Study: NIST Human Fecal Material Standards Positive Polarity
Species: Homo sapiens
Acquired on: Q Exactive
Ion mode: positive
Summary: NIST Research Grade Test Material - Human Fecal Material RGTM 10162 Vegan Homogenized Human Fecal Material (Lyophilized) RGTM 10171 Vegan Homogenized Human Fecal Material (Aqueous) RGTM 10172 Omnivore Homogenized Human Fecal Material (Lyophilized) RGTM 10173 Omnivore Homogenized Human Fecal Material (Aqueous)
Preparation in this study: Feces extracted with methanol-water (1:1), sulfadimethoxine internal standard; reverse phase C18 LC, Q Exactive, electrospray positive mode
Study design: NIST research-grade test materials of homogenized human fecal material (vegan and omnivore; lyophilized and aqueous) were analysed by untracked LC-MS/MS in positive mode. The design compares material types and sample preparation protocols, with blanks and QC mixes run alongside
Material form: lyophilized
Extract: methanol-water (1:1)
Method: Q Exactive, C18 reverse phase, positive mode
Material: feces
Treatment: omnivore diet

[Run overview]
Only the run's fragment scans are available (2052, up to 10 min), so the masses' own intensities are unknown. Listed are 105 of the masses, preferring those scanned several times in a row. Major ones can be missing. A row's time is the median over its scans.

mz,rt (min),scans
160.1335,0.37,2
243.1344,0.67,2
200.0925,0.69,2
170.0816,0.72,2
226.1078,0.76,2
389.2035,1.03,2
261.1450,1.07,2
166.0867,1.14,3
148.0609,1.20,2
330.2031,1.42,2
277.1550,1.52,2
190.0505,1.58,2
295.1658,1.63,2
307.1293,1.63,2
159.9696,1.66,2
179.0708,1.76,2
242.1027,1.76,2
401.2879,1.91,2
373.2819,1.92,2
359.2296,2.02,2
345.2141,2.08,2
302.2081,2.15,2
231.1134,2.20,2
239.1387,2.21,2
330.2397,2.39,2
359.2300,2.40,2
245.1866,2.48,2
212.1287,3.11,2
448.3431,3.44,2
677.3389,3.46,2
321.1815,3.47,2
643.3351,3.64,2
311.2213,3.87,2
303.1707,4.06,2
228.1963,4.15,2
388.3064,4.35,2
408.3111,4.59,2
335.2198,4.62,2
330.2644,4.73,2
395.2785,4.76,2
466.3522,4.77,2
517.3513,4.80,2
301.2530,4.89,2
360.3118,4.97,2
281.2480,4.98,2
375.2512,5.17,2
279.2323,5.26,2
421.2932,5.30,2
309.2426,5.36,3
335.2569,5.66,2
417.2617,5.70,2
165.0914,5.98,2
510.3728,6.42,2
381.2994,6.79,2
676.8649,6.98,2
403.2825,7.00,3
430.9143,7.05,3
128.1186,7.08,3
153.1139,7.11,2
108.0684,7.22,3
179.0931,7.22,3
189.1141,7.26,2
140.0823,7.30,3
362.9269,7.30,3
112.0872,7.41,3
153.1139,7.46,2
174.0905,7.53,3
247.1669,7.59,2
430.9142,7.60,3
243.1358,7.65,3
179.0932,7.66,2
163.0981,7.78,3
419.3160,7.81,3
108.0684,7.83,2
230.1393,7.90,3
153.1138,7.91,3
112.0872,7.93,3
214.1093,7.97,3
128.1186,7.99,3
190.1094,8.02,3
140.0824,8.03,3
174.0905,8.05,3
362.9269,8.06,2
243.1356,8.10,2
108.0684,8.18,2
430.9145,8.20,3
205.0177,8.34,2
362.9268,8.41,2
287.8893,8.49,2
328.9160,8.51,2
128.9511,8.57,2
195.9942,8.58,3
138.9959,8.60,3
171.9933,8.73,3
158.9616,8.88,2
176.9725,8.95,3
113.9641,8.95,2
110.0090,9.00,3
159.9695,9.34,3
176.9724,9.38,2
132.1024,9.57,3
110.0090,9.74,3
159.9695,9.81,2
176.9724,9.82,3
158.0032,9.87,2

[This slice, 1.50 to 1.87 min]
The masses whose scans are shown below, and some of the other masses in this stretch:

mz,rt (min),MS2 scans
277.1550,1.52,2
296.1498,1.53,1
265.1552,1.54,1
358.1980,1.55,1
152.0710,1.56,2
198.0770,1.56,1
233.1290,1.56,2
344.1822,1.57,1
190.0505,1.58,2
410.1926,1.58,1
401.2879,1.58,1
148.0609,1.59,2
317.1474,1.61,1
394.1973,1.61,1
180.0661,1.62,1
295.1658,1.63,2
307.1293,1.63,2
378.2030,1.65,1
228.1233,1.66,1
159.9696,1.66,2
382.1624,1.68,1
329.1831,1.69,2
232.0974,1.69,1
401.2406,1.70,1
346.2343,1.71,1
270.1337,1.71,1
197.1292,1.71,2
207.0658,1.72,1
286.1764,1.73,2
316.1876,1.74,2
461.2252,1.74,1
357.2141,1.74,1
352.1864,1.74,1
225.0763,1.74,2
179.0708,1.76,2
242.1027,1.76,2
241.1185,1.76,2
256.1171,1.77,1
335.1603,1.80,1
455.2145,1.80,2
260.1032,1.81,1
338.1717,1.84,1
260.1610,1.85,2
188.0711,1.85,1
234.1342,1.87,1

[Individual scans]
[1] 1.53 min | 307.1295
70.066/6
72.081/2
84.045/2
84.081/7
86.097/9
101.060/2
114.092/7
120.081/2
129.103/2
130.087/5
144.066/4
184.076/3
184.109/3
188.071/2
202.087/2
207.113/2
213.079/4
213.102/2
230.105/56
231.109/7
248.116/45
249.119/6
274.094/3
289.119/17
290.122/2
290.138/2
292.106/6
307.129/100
Tentative composition C15H19N2O5+. (p = 0.82).
Annotated peaks: 70.066 C4H8N+ | 72.081 C4H10N+ | 84.045 C4H6NO+ | 84.081 C5H10N+ | 86.097 C5H12N+ | 114.092 C6H12NO+ | 120.081 C8H10N+ | 130.087 C6H12NO2+ | 144.066 C6H10NO3+ | 184.076 C12H10NO+ | 230.105 C13H14N2O2+• | 248.116 C13H16N2O3+• | 289.119 C15H17N2O4+ | 292.106 C14H16N2O5+• | 307.129 precursor

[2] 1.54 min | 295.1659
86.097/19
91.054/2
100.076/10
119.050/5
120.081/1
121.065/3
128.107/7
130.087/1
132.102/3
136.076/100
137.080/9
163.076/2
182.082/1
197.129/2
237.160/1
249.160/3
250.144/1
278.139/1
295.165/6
H-Tyr-Leu-OH, C15H22N2O4, [M+H]+, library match (level 2). SMILES C(C)(C)CC(NC(=O)C(N)Cc1ccc(O)cc1)C(=O)O The isomer H-Tyr-Ile-OH (CCC(C)C(NC(=O)C(N)Cc1ccc(O)cc1)C(=O)O) fits about as well.
Annotated peaks: 86.097 C5H12N+ | 91.054 C7H7+ | 119.050 C8H7O+ | 121.065 C8H9O+ | 130.087 C6H12NO2+ | 132.102 C6H14NO2+ | 136.076 C8H10NO+ | 249.160 C14H21N2O2+ | 250.144 C14H20NO3+ | 278.139 C15H20NO4+ | 295.165 precursor

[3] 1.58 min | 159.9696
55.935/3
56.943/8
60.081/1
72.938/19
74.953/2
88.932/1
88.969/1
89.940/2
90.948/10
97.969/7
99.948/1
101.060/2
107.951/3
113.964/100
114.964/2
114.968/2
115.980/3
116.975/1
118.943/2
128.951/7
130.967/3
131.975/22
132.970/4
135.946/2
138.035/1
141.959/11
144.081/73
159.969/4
Likely inorganic or metal-containing ion. (p = 0.80)

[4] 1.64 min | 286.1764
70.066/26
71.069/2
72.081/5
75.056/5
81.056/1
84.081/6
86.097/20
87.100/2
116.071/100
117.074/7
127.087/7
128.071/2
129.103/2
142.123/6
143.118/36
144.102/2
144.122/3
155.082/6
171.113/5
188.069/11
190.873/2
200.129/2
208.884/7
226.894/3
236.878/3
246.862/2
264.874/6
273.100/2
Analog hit: Valylproline | CC(C)C(N)C(=O)N1CCCC1C(=O)O | [M+H]+ | delta +71.0371 | +C3H5NO. That gives C13H23N3O4 ([M+H]+). The link is tentative.
Annotated peaks: 70.066 C4H8N+ | 72.081 C4H10N+ | 84.081 C5H10N+ | 86.097 C5H12N+ | 116.071 C5H10NO2+ | 127.087 C6H11N2O+ | 129.103 C6H13N2O+ | 143.118 C7H15N2O+ | 155.082 C7H11N2O2+

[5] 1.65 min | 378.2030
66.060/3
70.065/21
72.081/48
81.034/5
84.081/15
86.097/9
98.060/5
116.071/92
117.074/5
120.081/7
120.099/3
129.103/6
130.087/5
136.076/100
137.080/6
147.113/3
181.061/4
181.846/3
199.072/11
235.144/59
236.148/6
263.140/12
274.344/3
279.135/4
Ion C19H28N3O5+, likely [M+H]+ of C19H27N3O5; structure open. (p = 0.97).
Ranked candidates for C19H27N3O5 [M+H]+: Val-Tyr-Pro, CC(C)C(N)C(=O)NC(Cc1ccc(O)cc1)C(=O)N1CCCC1C(=O)O (27%) | Tyr-Val-Pro, CC(C)C(NC(=O)C(N)Cc1ccc(O)cc1)C(=O)N1CCCC1C(=O)O (20%) | not listed (53%)
Annotated peaks: 70.065 C4H8N+ | 72.081 C4H10N+ | 81.034 C5H5O+ | 84.081 C5H10N+ | 86.097 C5H12N+ | 98.060 C5H8NO+ | 116.071 C5H10NO2+ | 120.081 C8H10N+ | 129.103 C6H13N2O+ | 130.087 C6H12NO2+ | 136.076 C8H10NO+ | 199.072 C8H11N2O4+ | 235.144 C13H19N2O2+ | 263.140 C14H19N2O3+

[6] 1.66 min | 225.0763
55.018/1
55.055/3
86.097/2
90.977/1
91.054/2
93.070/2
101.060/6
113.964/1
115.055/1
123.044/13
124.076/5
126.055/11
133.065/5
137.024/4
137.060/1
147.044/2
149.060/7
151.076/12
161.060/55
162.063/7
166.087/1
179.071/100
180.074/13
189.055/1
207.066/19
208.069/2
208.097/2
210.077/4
Ion C11H13O5+, likely [M+H]+ of C11H12O5; structure open. (p = 0.98).
Annotated peaks: 101.060 C5H9O2+ | 123.044 C7H7O2+ | 133.065 C9H9O+ | 137.024 C7H5O3+ | 149.060 C9H9O2+ | 151.076 C9H11O2+ | 161.060 C10H9O2+ | 179.071 C10H11O3+ | 207.066 C11H11O4+

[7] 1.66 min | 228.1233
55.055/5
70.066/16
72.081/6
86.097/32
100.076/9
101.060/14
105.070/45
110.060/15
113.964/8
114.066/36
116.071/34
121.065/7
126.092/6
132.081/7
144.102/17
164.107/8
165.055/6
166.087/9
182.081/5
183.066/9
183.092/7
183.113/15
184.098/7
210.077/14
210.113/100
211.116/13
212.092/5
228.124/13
Ion C11H18NO4+, likely [M+H]+ of C11H17NO4; structure open. (p = 0.90).
Annotated peaks: 55.055 C4H7+ | 70.066 C4H8N+ | 72.081 C4H10N+ | 86.097 C5H12N+ | 100.076 C5H10NO+ | 101.060 C5H9O2+ | 105.070 C8H9+ | 110.060 C6H8NO+ | 116.071 C5H10NO2+ | 121.065 C8H9O+ | 126.092 C7H12NO+ | 132.081 C9H10N+ | 144.102 C7H14NO2+ | 164.107 C10H14NO+ | 165.055 C9H9O3+ | 166.087 C9H12NO2+ | 182.081 C9H12NO3+ | 183.066 C9H11O4+ | 184.098 C9H14NO3+ | 210.113 C11H16NO3+ | 212.092 C10H14NO4+ | 228.124 precursor

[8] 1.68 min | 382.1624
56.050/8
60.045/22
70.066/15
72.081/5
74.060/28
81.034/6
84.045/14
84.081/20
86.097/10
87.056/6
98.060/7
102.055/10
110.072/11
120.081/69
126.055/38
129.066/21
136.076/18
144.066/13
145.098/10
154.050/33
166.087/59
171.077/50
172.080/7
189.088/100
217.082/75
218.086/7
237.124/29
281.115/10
Ion C17H24N3O7+, likely [M+H]+ of C17H23N3O7; structure open. (p = 0.96).
Ranked candidates for C17H23N3O7 [M+H]+: Thr-Asp-Phe, CC(O)C(N)C(=O)NC(CC(=O)O)C(=O)NC(Cc1ccccc1)C(=O)O (11%) | Asp-Thr-Phe, CC(O)C(NC(=O)C(N)CC(=O)O)C(=O)NC(Cc1ccccc1)C(=O)O (7%) | Glu-Ser-Phe, NC(CCC(=O)O)C(=O)NC(CO)C(=O)NC(Cc1ccccc1)C(=O)O (3%) | not listed (79%)
Annotated peaks: 56.050 C3H6N+ | 60.045 C2H6NO+ | 70.066 C4H8N+ | 72.081 C4H10N+ | 74.060 C3H8NO+ | 81.034 C5H5O+ | 84.045 C4H6NO+ | 84.081 C5H10N+ | 86.097 C5H12N+ | 87.056 C3H7N2O+ | 98.060 C5H8NO+ | 102.055 C4H8NO2+ | 110.072 C5H8N3+ | 120.081 C8H10N+ | 126.055 C6H8NO2+ | 129.066 C5H9N2O2+ | 136.076 C8H10NO+ | 144.066 C6H10NO3+ | 145.098 C6H13N2O2+ | 154.050 C7H8NO3+ | 166.087 C9H12NO2+ | 171.077 C7H11N2O3+ | 189.088 C7H13N2O4+ | 217.082 C8H13N2O5+ | 237.124 C12H17N2O3+ | 281.115 C13H17N2O5+

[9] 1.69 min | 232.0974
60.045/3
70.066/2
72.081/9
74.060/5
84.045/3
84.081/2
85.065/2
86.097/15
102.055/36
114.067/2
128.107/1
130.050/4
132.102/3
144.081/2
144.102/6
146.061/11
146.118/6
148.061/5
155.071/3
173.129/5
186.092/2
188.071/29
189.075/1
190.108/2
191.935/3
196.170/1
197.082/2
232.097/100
The ion is C13H14NO3+. (p = 0.93).
Annotated peaks: 60.045 C2H6NO+ | 70.066 C4H8N+ | 74.060 C3H8NO+ | 84.045 C4H6NO+ | 84.081 C5H10N+ | 85.065 C5H9O+ | 102.055 C4H8NO2+ | 130.050 C5H8NO3+ | 144.081 C10H10N+ | 146.061 C9H8NO+ | 155.071 C8H11O3+ | 186.092 C12H12NO+ | 188.071 C11H10NO2+ | 232.097 precursor

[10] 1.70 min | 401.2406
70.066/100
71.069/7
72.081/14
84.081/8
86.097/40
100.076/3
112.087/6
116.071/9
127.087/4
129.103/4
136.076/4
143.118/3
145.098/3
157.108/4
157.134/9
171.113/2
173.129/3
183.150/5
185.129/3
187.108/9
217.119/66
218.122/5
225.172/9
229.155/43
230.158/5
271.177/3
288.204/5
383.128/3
Ion C18H33N4O6+, likely [M+H]+ of C18H32N4O6; structure open. A better scan would help confirm this. (p = 0.89).
Annotated peaks: 70.066 C4H8N+ | 72.081 C4H10N+ | 84.081 C5H10N+ | 86.097 C5H12N+ | 112.087 C5H10N3+ | 116.071 C5H10NO2+ | 129.103 C6H13N2O+ | 157.108 C6H13N4O+ | 157.134 C8H17N2O+ | 183.150 C10H19N2O+ | 187.108 C8H15N2O3+ | 217.119 C9H17N2O4+ | 225.172 C11H21N4O+ | 229.155 C11H21N2O3+

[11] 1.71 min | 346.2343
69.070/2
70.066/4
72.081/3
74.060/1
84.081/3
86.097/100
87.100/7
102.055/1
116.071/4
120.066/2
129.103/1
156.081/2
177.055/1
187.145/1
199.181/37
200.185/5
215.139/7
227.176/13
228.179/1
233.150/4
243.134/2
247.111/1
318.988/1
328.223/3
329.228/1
Tentatively Leu-Leu-Thr, CC(C)CC(N)C(=O)NC(CC(C)C)C(=O)NC(C(=O)O)C(C)O or a related isomer (C16H31N3O5, [M+H]+). (p = 0.51).
Annotated peaks: 86.097 C5H12N+ | 199.181 C11H23N2O+ | 215.139 C10H19N2O3+ | 227.176 C12H23N2O2+

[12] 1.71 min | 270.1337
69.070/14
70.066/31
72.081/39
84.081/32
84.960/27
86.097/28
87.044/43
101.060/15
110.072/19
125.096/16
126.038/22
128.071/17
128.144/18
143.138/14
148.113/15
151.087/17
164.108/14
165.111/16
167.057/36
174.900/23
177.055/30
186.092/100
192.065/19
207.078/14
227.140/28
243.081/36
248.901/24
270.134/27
By mass alone: 164.108 C10H14NO+, 151.087 C8H11N2O+, 148.113 C10H14N+, 128.144 C8H18N+, 128.071 C6H10NO2+, 125.096 C8H13O+, 110.072 C5H8N3+, 101.060 C5H9O2+, 87.044 C4H7O2+, 86.097 C5H12N+, 84.081 C5H10N+, 72.081 C4H10N+, 70.066 C4H8N+, 69.070 C5H9+. Commonly read as 110.072 (histidine immonium), 86.097 (leucine or isoleucine immonium), 84.081 (lysine or pipecolate immonium), though other structures fit. Candidate ion formulas, none certain: C13H20NO5+ 0.18. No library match.

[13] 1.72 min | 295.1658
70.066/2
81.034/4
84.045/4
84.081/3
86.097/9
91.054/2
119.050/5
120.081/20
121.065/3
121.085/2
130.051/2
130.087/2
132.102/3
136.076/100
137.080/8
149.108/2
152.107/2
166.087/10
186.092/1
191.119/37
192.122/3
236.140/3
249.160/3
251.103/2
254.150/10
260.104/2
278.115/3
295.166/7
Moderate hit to H-Tyr-Leu-OH, CC(C)CC(NC(=O)C(N)Cc1ccc(O)cc1)C(=O)O; C15H22N2O4 as [M+H]+. The formula is firmer than the structure.
Annotated peaks: 70.066 C4H8N+ | 84.045 C4H6NO+ | 84.081 C5H10N+ | 86.097 C5H12N+ | 91.054 C7H7+ | 119.050 C8H7O+ | 120.081 C8H10N+ | 121.065 C8H9O+ | 130.087 C6H12NO2+ | 132.102 C6H14NO2+ | 136.076 C8H10NO+ | 166.087 C9H12NO2+ | 249.160 C14H21N2O2+ | 295.166 precursor

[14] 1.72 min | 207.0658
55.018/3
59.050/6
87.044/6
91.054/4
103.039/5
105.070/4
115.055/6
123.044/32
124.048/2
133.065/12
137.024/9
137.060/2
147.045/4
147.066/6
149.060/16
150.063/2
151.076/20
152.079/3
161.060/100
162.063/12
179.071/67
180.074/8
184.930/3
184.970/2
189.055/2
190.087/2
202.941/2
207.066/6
Elutes with scan 6, and the two masses fit one molecule, C11H12O5, as [M+H]+ there and [M+H-H2O]+ here. The ion is then C11H11O4+.
Annotated peaks: 59.050 C3H7O+ | 87.044 C4H7O2+ | 91.054 C7H7+ | 103.039 C4H7O3+ | 115.055 C9H7+ | 123.044 C7H7O2+ | 133.065 C9H9O+ | 137.024 C7H5O3+ | 147.045 C9H7O2+ | 149.060 C9H9O2+ | 151.076 C9H11O2+ | 161.060 C10H9O2+ | 179.071 C10H11O3+ | 207.066 precursor

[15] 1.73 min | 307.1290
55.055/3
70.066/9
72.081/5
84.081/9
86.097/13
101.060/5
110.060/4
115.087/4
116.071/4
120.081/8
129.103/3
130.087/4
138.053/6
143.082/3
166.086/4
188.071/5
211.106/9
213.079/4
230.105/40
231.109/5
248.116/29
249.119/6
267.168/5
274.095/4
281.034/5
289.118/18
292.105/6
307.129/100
Tentative composition C15H19N2O5+. (p = 0.82).
Annotated peaks: 55.055 C4H7+ | 70.066 C4H8N+ | 72.081 C4H10N+ | 84.081 C5H10N+ | 86.097 C5H12N+ | 101.060 C5H9O2+ | 110.060 C6H8NO+ | 115.087 C5H11N2O+ | 116.071 C5H10NO2+ | 120.081 C8H10N+ | 129.103 C6H13N2O+ | 130.087 C6H12NO2+ | 143.082 C6H11N2O2+ | 166.086 C9H12NO2+ | 188.071 C11H10NO2+ | 213.079 C13H11NO2+• | 230.105 C13H14N2O2+• | 248.116 C13H16N2O3+• | 289.118 C15H17N2O4+ | 307.129 precursor

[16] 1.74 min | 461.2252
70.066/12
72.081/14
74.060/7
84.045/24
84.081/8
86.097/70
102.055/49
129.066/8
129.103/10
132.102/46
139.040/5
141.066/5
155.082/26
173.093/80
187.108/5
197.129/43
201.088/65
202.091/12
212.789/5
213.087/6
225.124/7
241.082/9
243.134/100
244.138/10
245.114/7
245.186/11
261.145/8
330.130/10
Ion C19H33N4O9+, likely [M+H]+ of C19H32N4O9; structure open. (p = 0.99).
Annotated peaks: 70.066 C4H8N+ | 72.081 C4H10N+ | 74.060 C3H8NO+ | 84.045 C4H6NO+ | 84.081 C5H10N+ | 86.097 C5H12N+ | 102.055 C4H8NO2+ | 129.066 C5H9N2O2+ | 129.103 C6H13N2O+ | 132.102 C6H14NO2+ | 139.040 C7H7O3+ | 141.066 C6H9N2O2+ | 155.082 C7H11N2O2+ | 173.093 C7H13N2O3+ | 187.108 C8H15N2O3+ | 197.129 C10H17N2O2+ | 201.088 C8H13N2O4+ | 213.087 C9H13N2O4+ | 225.124 C11H17N2O3+ | 241.082 C10H13N2O5+ | 243.134 C11H19N2O4+ | 245.114 C10H17N2O5+ | 245.186 C12H25N2O3+ | 261.145 C11H21N2O5+ | 330.130 C13H20N3O7+

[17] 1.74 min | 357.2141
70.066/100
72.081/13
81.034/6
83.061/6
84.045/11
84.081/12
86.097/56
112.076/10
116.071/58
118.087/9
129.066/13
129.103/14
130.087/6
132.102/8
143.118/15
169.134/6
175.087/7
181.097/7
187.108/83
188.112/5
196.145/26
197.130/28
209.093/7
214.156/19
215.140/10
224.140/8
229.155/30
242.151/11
Ion C16H29N4O5+, likely [M+H]+ of C16H28N4O5; structure open. (p = 0.96).
Ranked candidates for C16H28N4O5 [M+H]+: Gln-Ile-Pro, CCC(C)C(NC(=O)C(N)CCC(N)=O)C(=O)N1CCCC1C(=O)O (14%) | Gln-Leu-Pro, CC(C)CC(NC(=O)C(N)CCC(N)=O)C(=O)N1CCCC1C(=O)O (8%) | not listed (78%)
Annotated peaks: 70.066 C4H8N+ | 72.081 C4H10N+ | 81.034 C5H5O+ | 83.061 C4H7N2+ | 84.045 C4H6NO+ | 84.081 C5H10N+ | 86.097 C5H12N+ | 112.076 C6H10NO+ | 116.071 C5H10NO2+ | 118.087 C5H12NO2+ | 129.066 C5H9N2O2+ | 129.103 C6H13N2O+ | 130.087 C6H12NO2+ | 132.102 C6H14NO2+ | 143.118 C7H15N2O+ | 169.134 C9H17N2O+ | 175.087 C10H11N2O+ | 181.097 C9H13N2O2+ | 187.108 C8H15N2O3+ | 196.145 C10H18N3O+ | 197.130 C10H17N2O2+ | 209.093 C10H13N2O3+ | 214.156 C10H20N3O2+ | 215.140 C10H19N2O3+ | 224.140 C11H18N3O2+ | 229.155 C11H21N2O3+ | 242.151 C11H20N3O3+

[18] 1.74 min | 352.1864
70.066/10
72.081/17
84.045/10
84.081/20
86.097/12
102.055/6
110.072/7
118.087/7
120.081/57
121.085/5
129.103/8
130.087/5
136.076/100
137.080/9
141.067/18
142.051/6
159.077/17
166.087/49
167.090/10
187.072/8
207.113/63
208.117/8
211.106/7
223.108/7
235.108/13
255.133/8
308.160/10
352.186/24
Tentatively Ala-Tyr-Val, CC(N)C(=O)NC(Cc1ccc(O)cc1)C(=O)NC(C(=O)O)C(C)C or a related isomer (C17H25N3O5, [M+H]+). (p = 0.50).
Ranked candidates for C17H25N3O5 [M+H]+: Ala-Tyr-Val, CC(N)C(=O)NC(Cc1ccc(O)cc1)C(=O)NC(C(=O)O)C(C)C (8%) | Tyr-Ala-Val, CC(NC(=O)C(N)Cc1ccc(O)cc1)C(=O)NC(C(=O)O)C(C)C (4%) | not listed (88%)
Annotated peaks: 70.066 C4H8N+ | 72.081 C4H10N+ | 84.045 C4H6NO+ | 84.081 C5H10N+ | 86.097 C5H12N+ | 102.055 C4H8NO2+ | 110.072 C5H8N3+ | 118.087 C5H12NO2+ | 120.081 C8H10N+ | 129.103 C6H13N2O+ | 130.087 C6H12NO2+ | 136.076 C8H10NO+ | 141.067 C6H9N2O2+ | 142.051 C6H8NO3+ | 159.077 C6H11N2O3+ | 166.087 C9H12NO2+ | 187.072 C7H11N2O4+ | 207.113 C11H15N2O2+ | 223.108 C11H15N2O3+ | 235.108 C12H15N2O3+ | 308.160 C15H22N3O4+ | 352.186 precursor

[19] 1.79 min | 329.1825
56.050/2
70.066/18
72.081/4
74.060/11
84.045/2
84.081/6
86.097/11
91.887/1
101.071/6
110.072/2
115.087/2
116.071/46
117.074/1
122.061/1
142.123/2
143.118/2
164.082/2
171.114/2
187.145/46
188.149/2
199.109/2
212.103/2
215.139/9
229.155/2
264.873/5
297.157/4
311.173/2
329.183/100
Candidate ion formulas, none certain: C14H25N4O5+ 0.87. Top candidate: [M+H]+ of C14H24N4O5. If C14H25N4O5+: assigned ions: 311.173 C14H23N4O4+, 297.157 C13H21N4O4+, 229.155 C11H21N2O3+, 215.139 C10H19N2O3+, 212.103 C9H14N3O3+, 187.145 C9H19N2O2+, 143.118 C7H15N2O+, 142.123 C8H16NO+, 116.071 C5H10NO2+, 110.072 C5H8N3+, 101.071 C4H9N2O+, 86.097 C5H12N+, 84.081 C5H10N+, 84.045 C4H6NO+, 74.060 C3H8NO+, 72.081 C4H10N+, 70.066 C4H8N+, 56.050 C3H6N+. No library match.

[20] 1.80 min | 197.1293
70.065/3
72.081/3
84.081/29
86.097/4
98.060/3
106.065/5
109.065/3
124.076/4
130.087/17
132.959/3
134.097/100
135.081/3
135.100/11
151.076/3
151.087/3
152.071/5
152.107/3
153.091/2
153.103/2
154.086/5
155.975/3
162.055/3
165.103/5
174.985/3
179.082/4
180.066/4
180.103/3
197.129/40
The ion is C10H17N2O2+. (p = 0.94). Likely class: Carboxylic acids and derivatives. May be an in-source fragment.
Annotated peaks: 84.081 C5H10N+ | 106.065 C7H8N+ | 124.076 C7H10NO+ | 130.087 C6H12NO2+ | 134.097 C9H12N+ | 152.071 C8H10NO2+ | 154.086 C8H12NO2+ | 165.103 C9H13N2O+ | 197.129 precursor

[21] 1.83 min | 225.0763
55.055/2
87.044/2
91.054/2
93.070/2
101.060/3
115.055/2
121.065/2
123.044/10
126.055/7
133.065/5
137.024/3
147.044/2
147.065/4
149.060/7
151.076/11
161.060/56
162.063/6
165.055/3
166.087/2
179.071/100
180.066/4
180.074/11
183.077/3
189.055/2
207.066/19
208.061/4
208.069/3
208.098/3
Ion C11H13O5+, likely [M+H]+ of C11H12O5; structure open. (p = 0.97).
Annotated peaks: 123.044 C7H7O2+ | 133.065 C9H9O+ | 149.060 C9H9O2+ | 151.076 C9H11O2+ | 161.060 C10H9O2+ | 179.071 C10H11O3+ | 207.066 C11H11O4+

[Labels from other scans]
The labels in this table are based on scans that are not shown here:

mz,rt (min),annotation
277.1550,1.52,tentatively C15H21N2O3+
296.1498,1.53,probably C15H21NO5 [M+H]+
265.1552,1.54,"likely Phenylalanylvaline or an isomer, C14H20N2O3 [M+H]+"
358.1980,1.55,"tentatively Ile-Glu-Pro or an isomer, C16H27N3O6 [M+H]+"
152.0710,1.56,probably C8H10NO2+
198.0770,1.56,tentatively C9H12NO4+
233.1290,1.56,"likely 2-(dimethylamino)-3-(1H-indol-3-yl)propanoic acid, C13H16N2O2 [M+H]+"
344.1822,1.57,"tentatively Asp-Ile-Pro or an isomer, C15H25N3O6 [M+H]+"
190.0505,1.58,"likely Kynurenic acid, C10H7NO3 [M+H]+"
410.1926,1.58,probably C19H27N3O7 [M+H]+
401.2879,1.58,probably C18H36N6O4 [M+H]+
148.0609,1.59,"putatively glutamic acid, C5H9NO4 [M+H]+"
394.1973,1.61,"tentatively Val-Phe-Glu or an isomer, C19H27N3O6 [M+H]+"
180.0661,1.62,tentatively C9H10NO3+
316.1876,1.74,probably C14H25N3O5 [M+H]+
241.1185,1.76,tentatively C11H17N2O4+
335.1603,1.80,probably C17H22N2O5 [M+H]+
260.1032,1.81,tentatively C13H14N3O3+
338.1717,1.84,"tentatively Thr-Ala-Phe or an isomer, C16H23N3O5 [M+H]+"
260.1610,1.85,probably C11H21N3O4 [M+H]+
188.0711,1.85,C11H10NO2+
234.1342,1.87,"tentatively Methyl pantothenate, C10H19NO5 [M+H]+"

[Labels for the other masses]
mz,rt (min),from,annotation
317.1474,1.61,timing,probably [M+Na]+ of the molecule that gives 295.1658 (putatively H-Tyr-Leu-OH or an isomer)
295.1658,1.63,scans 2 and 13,"putatively H-Tyr-Leu-OH or an isomer, C15H22N2O4 [M+H]+"
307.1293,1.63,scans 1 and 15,tentatively C15H19N2O5+
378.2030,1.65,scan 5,probably C19H27N3O5 [M+H]+
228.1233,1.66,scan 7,probably C11H17NO4 [M+H]+
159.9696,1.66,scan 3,probably an inorganic or metal-containing ion
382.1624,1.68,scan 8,probably C17H23N3O7 [M+H]+
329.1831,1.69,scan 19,no label
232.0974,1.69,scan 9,C13H14NO3+
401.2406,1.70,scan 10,probably C18H32N4O6 [M+H]+
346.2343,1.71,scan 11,"tentatively Leu-Leu-Thr or an isomer, C16H31N3O5 [M+H]+"
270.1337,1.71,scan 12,no label
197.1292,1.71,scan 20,C10H17N2O2+
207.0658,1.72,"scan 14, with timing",probably [M+H-H2O]+ of the molecule that gives 225.0763 (C11H12O5)
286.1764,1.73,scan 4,probably C13H23N3O4 [M+H]+
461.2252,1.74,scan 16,probably C19H32N4O9 [M+H]+
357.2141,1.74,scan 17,probably C16H28N4O5 [M+H]+
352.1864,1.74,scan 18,"tentatively Ala-Tyr-Val or an isomer, C17H25N3O5 [M+H]+"
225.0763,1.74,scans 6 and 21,probably C11H12O5 [M+H]+
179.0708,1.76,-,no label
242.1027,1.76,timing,probably [M+NH4]+ of the molecule that gives 225.0763 (C11H12O5)
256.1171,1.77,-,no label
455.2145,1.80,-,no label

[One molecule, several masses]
- At 1.63 min, 2 masses probably come from one molecule, putatively H-Tyr-Leu-OH or an isomer (C15H22N2O4): 295.1658 [M+H]+ and 317.1474 [M+Na]+.
- At 1.74 min, 3 masses probably come from one molecule, C11H12O5: 225.0763 [M+H]+, 242.1027 [M+NH4]+ and 207.0658 [M+H-H2O]+.